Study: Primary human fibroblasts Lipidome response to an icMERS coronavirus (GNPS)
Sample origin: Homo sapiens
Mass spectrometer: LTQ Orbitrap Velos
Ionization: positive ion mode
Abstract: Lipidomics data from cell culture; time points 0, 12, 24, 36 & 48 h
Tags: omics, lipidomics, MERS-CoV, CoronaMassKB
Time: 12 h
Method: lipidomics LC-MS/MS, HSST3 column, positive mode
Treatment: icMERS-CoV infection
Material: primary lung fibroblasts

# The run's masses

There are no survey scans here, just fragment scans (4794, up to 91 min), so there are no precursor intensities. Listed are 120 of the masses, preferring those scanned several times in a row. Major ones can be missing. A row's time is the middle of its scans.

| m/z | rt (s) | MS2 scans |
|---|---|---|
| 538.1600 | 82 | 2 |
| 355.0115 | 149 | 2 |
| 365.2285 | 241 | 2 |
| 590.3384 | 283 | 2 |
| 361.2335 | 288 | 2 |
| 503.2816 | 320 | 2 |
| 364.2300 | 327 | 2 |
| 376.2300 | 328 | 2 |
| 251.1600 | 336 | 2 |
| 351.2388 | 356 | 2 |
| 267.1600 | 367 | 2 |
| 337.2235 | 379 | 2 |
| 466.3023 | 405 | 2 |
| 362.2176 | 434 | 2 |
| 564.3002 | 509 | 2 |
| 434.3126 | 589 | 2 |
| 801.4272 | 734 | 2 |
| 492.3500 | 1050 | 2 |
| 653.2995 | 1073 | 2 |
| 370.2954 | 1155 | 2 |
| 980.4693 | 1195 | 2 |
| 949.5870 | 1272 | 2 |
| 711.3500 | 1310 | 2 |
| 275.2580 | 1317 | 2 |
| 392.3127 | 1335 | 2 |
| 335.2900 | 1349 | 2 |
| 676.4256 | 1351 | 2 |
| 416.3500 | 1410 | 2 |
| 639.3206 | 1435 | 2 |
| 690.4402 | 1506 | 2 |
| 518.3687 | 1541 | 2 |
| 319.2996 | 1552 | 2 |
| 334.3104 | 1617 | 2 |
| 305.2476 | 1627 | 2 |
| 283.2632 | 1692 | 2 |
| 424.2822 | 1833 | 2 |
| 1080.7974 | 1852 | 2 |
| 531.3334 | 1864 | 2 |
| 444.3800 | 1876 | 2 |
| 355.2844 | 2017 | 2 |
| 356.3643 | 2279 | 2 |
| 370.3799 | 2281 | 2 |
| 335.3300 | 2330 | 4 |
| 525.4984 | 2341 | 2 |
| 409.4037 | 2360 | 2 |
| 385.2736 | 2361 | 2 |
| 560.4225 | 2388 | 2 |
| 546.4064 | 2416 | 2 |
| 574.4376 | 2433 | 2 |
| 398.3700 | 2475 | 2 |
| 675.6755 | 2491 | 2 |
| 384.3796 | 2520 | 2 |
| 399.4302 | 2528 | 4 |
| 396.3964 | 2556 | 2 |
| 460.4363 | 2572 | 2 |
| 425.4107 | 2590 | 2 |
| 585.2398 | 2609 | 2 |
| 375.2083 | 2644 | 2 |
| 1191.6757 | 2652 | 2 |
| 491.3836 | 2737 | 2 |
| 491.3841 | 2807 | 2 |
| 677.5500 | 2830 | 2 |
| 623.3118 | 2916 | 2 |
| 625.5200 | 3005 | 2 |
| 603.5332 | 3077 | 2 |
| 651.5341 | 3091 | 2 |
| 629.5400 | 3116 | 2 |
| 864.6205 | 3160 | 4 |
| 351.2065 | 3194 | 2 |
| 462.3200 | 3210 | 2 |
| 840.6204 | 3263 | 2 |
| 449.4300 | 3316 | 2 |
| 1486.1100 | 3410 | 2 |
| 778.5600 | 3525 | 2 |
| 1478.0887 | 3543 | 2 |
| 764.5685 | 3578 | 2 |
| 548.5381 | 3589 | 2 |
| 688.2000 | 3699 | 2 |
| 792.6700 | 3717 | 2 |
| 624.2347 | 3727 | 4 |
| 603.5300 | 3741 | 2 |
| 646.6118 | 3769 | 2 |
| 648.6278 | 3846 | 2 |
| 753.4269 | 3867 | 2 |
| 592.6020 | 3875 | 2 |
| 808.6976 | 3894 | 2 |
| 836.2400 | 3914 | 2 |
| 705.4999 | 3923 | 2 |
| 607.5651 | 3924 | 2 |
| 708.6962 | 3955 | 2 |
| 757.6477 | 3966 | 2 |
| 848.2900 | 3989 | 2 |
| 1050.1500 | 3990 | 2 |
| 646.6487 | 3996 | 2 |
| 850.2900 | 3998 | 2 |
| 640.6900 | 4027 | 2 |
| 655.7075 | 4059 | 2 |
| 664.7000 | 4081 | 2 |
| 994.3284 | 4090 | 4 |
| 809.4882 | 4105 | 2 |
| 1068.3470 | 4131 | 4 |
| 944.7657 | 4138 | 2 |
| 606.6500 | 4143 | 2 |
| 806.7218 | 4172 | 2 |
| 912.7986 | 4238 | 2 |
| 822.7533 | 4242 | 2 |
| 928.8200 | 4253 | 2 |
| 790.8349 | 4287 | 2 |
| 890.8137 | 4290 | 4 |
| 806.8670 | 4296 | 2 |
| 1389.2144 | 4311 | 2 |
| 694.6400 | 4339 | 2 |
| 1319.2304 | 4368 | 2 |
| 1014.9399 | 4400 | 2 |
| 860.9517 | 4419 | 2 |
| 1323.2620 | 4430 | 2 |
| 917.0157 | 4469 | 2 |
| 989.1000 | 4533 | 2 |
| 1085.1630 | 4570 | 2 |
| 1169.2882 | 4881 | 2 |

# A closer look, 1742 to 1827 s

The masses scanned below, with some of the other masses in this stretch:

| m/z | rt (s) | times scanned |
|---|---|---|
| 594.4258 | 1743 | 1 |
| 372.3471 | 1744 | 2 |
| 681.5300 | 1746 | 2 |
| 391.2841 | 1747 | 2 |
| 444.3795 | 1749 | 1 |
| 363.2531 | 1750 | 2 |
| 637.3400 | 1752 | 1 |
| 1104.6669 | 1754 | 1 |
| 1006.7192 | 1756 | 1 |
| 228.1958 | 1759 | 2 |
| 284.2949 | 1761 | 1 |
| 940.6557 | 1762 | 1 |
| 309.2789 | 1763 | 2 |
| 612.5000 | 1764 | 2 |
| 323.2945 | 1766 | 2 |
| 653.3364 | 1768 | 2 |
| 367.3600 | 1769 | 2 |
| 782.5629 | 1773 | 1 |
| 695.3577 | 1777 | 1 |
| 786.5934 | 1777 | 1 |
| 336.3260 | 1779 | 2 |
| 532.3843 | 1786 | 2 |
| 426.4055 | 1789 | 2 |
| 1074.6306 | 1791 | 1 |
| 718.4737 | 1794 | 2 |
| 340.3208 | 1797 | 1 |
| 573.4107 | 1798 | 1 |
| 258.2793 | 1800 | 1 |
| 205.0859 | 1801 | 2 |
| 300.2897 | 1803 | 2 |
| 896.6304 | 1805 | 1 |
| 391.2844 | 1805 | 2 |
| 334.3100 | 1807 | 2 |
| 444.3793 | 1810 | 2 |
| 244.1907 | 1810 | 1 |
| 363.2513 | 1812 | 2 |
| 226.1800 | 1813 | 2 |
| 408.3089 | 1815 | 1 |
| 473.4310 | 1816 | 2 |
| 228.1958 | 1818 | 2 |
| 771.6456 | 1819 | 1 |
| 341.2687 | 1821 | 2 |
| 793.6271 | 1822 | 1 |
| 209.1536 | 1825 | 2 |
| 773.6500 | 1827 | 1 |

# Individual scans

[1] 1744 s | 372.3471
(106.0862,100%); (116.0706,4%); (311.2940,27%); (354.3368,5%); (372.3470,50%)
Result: [M+H]+ of C22H45NO3; a weak lead is N,N-bis(2-hydroxyethyl)octadecanamide, CCCCCCCCCCCCCCCCCC(=O)N(CCO)CCO or something close to it. Confidence 0.52. Likely class: Fatty Acyls.
Peak assignments: 106.0862: C4H12NO2+ | 311.2940: C20H39O2+ (loss of C2H7NO) | 354.3368: C22H44NO2+ (loss of H2O) | 372.3470: C22H46NO3+ (precursor)
Structure candidates for C22H45NO3 [M+H]+, most likely first: 0.41 N,N-bis(2-hydroxyethyl)octadecanamide, CCCCCCCCCCCCCCCCCC(=O)N(CCO)CCO | 0.59 something else

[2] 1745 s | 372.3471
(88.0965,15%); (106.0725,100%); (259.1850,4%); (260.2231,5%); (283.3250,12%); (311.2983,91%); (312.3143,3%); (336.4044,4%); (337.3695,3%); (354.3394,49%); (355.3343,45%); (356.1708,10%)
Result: Best ion formula, uncertain: C22H46NO3+. Some main peaks are unassigned, so the spectrum may be mixed.

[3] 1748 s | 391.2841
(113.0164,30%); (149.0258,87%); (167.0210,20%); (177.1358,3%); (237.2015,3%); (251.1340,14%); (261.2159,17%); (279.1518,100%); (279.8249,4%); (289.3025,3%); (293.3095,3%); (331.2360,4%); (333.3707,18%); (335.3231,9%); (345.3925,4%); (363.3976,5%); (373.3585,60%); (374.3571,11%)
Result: Best ion formula, uncertain: C24H39O4+. Some main peaks are unassigned, so the spectrum may be mixed.

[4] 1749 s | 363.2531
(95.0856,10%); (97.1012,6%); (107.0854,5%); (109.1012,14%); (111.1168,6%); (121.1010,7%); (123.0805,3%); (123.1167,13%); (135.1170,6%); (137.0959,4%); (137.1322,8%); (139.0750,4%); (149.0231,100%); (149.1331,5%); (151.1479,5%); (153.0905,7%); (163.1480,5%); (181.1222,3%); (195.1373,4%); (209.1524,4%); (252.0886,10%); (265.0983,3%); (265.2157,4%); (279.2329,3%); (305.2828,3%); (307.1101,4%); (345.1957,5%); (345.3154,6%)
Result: Ion C22H35O4+, likely [M+H]+ of C22H34O4; structure open. Confidence 0.94. Likely class: Benzene and substituted derivatives.
Peak assignments: 95.0856: C7H11+ | 97.1012: C7H13+ | 107.0854: C8H11+ | 109.1012: C8H13+ | 111.1168: C8H15+ | 121.1010: C9H13+ | 123.1167: C9H15+ | 135.1170: C10H15+ | 137.0959: C9H13O+ | 137.1322: C10H17+ | 139.0750: C8H11O2+ | 149.0231: C8H5O3+ | 149.1331: C11H17+ | 151.1479: C11H19+ | 153.0905: C9H13O2+ | 163.1480: C12H19+ | 209.1524: C13H21O2+ (loss of C9H14O2)

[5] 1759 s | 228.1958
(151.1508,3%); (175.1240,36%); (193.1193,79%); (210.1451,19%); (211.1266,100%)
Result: The ion is C13H26NO2+. A better scan would help confirm this. Some main peaks are unassigned, so the spectrum may be mixed.

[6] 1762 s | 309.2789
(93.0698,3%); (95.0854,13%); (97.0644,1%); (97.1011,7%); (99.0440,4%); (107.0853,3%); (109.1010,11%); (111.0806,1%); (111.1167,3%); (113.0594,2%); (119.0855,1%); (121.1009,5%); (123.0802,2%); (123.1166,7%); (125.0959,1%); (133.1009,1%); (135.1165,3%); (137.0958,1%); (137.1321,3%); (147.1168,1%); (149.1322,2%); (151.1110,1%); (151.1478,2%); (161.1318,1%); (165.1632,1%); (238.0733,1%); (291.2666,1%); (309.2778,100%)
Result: The ion is C20H37O2+. Confidence 1.00.
Peak assignments: 93.0698: C7H9+ | 95.0854: C7H11+ | 97.0644: C6H9O+ | 97.1011: C7H13+ | 99.0440: C5H7O2+ | 107.0853: C8H11+ | 109.1010: C8H13+ | 111.0806: C7H11O+ (loss of C13H26O) | 111.1167: C8H15+ (loss of C12H22O2) | 113.0594: C6H9O2+ (loss of C14H28) | 119.0855: C9H11+ | 121.1009: C9H13+ (loss of C11H24O2) | 123.0802: C8H11O+ (loss of C12H26O) | 123.1166: C9H15+ (loss of C11H22O2) | 125.0959: C8H13O+ (loss of C12H24O) | 133.1009: C10H13+ | 135.1165: C10H15+ (loss of C10H22O2) | 137.0958: C9H13O+ (loss of C11H24O) | 137.1321: C10H17+ (loss of C10H20O2) | 147.1168: C11H15+ | 149.1322: C11H17+ (loss of C9H20O2) | 151.1110: C10H15O+ (loss of C10H22O) | 151.1478: C11H19+ (loss of C9H18O2) | 161.1318: C12H17+ | 165.1632: C12H21+ (loss of C8H16O2) | 291.2666: C20H35O+ (loss of H2O) | 309.2778: C20H37O2+ (precursor)

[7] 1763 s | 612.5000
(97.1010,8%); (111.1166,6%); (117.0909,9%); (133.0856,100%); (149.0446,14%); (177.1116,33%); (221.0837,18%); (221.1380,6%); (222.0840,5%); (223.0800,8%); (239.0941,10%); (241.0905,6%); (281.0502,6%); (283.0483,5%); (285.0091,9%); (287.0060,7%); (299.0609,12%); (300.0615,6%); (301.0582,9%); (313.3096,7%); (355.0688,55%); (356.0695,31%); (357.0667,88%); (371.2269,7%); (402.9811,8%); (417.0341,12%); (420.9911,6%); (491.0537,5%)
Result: Ion C32H70NO9+, likely [M+NH4]+ of C32H66O9; structure open.

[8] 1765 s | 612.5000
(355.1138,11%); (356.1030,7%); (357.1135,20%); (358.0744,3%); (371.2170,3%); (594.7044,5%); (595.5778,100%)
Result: The ion is C32H70NO9+. A better scan would help confirm this. Some main peaks are unassigned, so the spectrum may be mixed.

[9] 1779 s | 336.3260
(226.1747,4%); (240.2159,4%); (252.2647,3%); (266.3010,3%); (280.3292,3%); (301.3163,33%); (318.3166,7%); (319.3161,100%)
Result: The ion is C22H42NO+. A better scan would help confirm this. Some main peaks are unassigned, so the spectrum may be mixed.

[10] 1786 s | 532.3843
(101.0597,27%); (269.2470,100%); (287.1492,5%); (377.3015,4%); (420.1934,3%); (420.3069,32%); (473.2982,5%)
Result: Candidate ion formulas, none certain: C28H54NO8+, score 0.42. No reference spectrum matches.

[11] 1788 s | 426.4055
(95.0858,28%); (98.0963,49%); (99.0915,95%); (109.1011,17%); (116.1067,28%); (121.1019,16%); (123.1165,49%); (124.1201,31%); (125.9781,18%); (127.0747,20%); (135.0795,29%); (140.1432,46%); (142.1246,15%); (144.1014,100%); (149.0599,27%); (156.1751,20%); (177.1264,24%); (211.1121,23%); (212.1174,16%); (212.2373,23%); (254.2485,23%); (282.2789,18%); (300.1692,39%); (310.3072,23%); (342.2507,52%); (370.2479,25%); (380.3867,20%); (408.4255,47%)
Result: By mass alone: 156.1751 C10H22N+, 140.1432 C9H18N+, 123.1165 C9H15+, 121.1019 C9H13+, 109.1011 C8H13+, 99.0915 C5H11N2+, 98.0963 C6H12N+, 95.0858 C7H11+. No confident formula. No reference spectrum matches.

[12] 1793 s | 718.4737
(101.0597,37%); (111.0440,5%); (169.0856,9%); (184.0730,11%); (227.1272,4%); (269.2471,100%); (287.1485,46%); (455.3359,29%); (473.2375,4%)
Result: Ion C37H68NO12+, likely [M+NH4]+ of C37H64O12; structure open. Confidence 0.90. Likely class: Carboxylic acids and derivatives.
Peak assignments: 101.0597: C5H9O2+ | 111.0440: C6H7O2+ | 169.0856: C9H13O3+ | 269.2471: C17H33O2+ | 287.1485: C14H23O6+ | 455.3359: C26H47O6+

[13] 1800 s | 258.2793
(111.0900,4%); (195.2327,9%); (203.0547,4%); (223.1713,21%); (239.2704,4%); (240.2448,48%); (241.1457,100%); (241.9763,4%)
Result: Best ion formula, uncertain: C16H36NO+.

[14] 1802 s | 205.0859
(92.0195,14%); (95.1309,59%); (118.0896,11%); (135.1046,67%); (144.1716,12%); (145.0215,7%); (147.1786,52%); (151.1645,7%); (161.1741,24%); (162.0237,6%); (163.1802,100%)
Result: The ion is C12H13O3+. A better scan would help confirm this. Some main peaks are unassigned, so the spectrum may be mixed.

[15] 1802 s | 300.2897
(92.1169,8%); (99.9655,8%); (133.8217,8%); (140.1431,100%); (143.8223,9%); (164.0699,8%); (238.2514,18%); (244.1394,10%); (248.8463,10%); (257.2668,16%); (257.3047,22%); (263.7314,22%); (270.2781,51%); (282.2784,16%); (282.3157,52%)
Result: Best ion formula, uncertain: C18H38NO2+. Confidence 0.83.
Peak assignments: 140.1431: C9H18N+ (loss of C9H20O2) | 238.2514: C16H32N+ (loss of C2H6O2) | 270.2781: C17H36NO+ (loss of CH2O) | 282.2784: C18H36NO+ (loss of H2O)

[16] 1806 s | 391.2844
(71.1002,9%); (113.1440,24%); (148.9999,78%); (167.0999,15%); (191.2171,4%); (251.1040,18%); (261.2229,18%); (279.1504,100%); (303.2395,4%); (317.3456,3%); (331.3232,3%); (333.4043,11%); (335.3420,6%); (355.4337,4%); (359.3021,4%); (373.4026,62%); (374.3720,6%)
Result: Best ion formula, uncertain: C22H40NaO4+. A better scan would help confirm this.

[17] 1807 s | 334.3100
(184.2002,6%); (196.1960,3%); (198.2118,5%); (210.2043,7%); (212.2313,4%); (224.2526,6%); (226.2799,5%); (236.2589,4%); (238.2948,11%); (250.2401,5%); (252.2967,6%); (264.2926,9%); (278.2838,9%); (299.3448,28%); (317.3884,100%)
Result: Best ion formula, uncertain: C22H40NO+. Some main peaks are unassigned, so the spectrum may be mixed.

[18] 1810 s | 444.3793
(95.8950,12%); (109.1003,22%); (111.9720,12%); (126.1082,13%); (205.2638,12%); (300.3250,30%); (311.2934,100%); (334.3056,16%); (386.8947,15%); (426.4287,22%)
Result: Candidate ion formulas, none certain: C24H50N3O4+, score 0.21. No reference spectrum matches.

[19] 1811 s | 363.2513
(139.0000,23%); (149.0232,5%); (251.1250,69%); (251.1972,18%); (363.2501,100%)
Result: [M+Na]+ of C20H36O4; probably Bis(2-ethylhexyl), CCCCC(CC)COC(=O)C=CC(=O)OCC(CC)CCCC or a near isomer. Confidence 0.76. Likely class: Fatty Acyls.
Peak assignments: 139.0000: C4H4NaO4+ | 251.1250: C12H20NaO4+ (loss of C8H16) | 251.1972: C14H28NaO2+ (loss of C6H8O2) | 363.2501: C20H36NaO4+ (precursor)
Structure candidates for C20H36O4 [M+Na]+, most likely first: 0.38 Bis(2-ethylhexyl), CCCCC(CC)COC(=O)C=CC(=O)OCC(CC)CCCC | 0.07 2-Butenedioic acid (2Z)-, dioctyl ester, CCCCCCCCOC(=O)C=CC(=O)OCCCCCCCC | 0.03 bis(6-methylheptyl) (Z)-but-2-enedioate, CC(C)CCCCCOC(=O)C=CC(=O)OCCCCCC(C)C | 0.52 something else

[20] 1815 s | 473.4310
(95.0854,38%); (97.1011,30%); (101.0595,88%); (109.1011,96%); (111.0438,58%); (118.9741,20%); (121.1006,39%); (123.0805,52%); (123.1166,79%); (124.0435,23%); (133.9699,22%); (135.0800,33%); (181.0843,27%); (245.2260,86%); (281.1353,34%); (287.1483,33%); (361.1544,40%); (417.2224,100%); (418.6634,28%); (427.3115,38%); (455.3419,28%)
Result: By mass alone: 123.1166 C9H15+, 121.1006 C9H13+, 109.1011 C8H13+, 97.1011 C7H13+, 95.0854 C7H11+. No confident formula. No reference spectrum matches.

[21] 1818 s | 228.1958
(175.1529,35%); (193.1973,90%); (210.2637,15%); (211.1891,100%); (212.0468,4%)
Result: Best ion formula, uncertain: C13H26NO2+. Some main peaks are unassigned, so the spectrum may be mixed.

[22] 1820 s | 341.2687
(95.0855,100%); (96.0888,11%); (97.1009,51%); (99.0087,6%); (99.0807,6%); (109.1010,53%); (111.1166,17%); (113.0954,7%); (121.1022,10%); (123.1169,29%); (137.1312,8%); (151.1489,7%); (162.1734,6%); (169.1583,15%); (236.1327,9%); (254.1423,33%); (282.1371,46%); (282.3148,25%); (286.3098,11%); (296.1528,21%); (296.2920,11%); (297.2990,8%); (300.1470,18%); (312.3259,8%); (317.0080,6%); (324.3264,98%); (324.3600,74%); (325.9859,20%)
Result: Best ion formula, uncertain: C20H37O4+. This ion alone may not settle the call.

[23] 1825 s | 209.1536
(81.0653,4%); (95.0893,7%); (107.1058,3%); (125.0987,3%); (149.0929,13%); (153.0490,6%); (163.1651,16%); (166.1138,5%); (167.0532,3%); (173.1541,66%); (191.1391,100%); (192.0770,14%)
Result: Ion C13H21O2+, likely [M+H]+ of C13H20O2; structure open.

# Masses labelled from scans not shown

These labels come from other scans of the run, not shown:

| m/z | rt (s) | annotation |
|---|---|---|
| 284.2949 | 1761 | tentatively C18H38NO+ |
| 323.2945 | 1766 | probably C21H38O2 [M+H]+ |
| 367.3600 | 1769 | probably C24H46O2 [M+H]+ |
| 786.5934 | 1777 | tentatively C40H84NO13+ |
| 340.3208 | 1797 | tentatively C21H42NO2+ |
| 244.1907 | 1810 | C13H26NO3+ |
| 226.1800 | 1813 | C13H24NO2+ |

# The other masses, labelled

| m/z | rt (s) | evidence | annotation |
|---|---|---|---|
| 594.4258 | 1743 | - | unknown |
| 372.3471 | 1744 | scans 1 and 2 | tentatively N,N-bis(2-hydroxyethyl)octadecanamide or an isomer, C22H45NO3 [M+H]+, usually a lab contaminant |
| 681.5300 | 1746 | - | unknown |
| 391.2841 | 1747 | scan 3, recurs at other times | tentatively C24H39O4+ (the spectrum may be mixed) (perhaps background, or a peak's tail) |
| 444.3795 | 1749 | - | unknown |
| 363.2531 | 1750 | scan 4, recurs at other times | probably C22H34O4 [M+H]+ (perhaps background, or a peak's tail) |
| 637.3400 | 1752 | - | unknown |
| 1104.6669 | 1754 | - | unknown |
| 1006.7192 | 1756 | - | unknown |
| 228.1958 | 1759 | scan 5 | probably C13H26NO2+ (the spectrum may be mixed) |
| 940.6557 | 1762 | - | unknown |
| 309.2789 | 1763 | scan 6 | C20H37O2+ |
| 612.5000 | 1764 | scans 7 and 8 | probably C32H66O9 [M+NH4]+ |
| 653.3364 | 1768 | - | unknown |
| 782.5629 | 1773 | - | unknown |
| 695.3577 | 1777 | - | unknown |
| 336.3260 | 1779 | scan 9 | probably C22H42NO+ (the spectrum may be mixed) |
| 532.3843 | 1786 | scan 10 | unknown |
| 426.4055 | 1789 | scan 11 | unknown |
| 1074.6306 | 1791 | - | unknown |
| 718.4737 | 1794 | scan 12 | probably C37H64O12 [M+NH4]+ |
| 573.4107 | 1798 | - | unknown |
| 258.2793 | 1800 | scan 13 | tentatively C16H36NO+ |
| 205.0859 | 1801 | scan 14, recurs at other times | probably C12H13O3+ (the spectrum may be mixed) (perhaps background, or a peak's tail) |
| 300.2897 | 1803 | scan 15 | tentatively C18H38NO2+ |
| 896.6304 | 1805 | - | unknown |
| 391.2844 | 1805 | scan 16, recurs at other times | tentatively C22H40NaO4+ (perhaps background, or a peak's tail) |
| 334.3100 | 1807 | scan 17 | tentatively C22H40NO+ (the spectrum may be mixed) |
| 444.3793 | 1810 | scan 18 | unknown |
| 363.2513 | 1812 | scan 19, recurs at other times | likely Bis(2-ethylhexyl) or an isomer, C20H36O4 [M+Na]+, usually a lab contaminant (perhaps background, or a peak's tail) |
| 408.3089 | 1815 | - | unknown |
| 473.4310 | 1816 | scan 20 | unknown |
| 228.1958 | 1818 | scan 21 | tentatively C13H26NO2+ (the spectrum may be mixed) |
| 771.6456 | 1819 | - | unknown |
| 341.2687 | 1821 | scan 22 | tentatively C20H37O4+ |
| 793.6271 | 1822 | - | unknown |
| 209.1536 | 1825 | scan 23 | probably C13H20O2 [M+H]+ |
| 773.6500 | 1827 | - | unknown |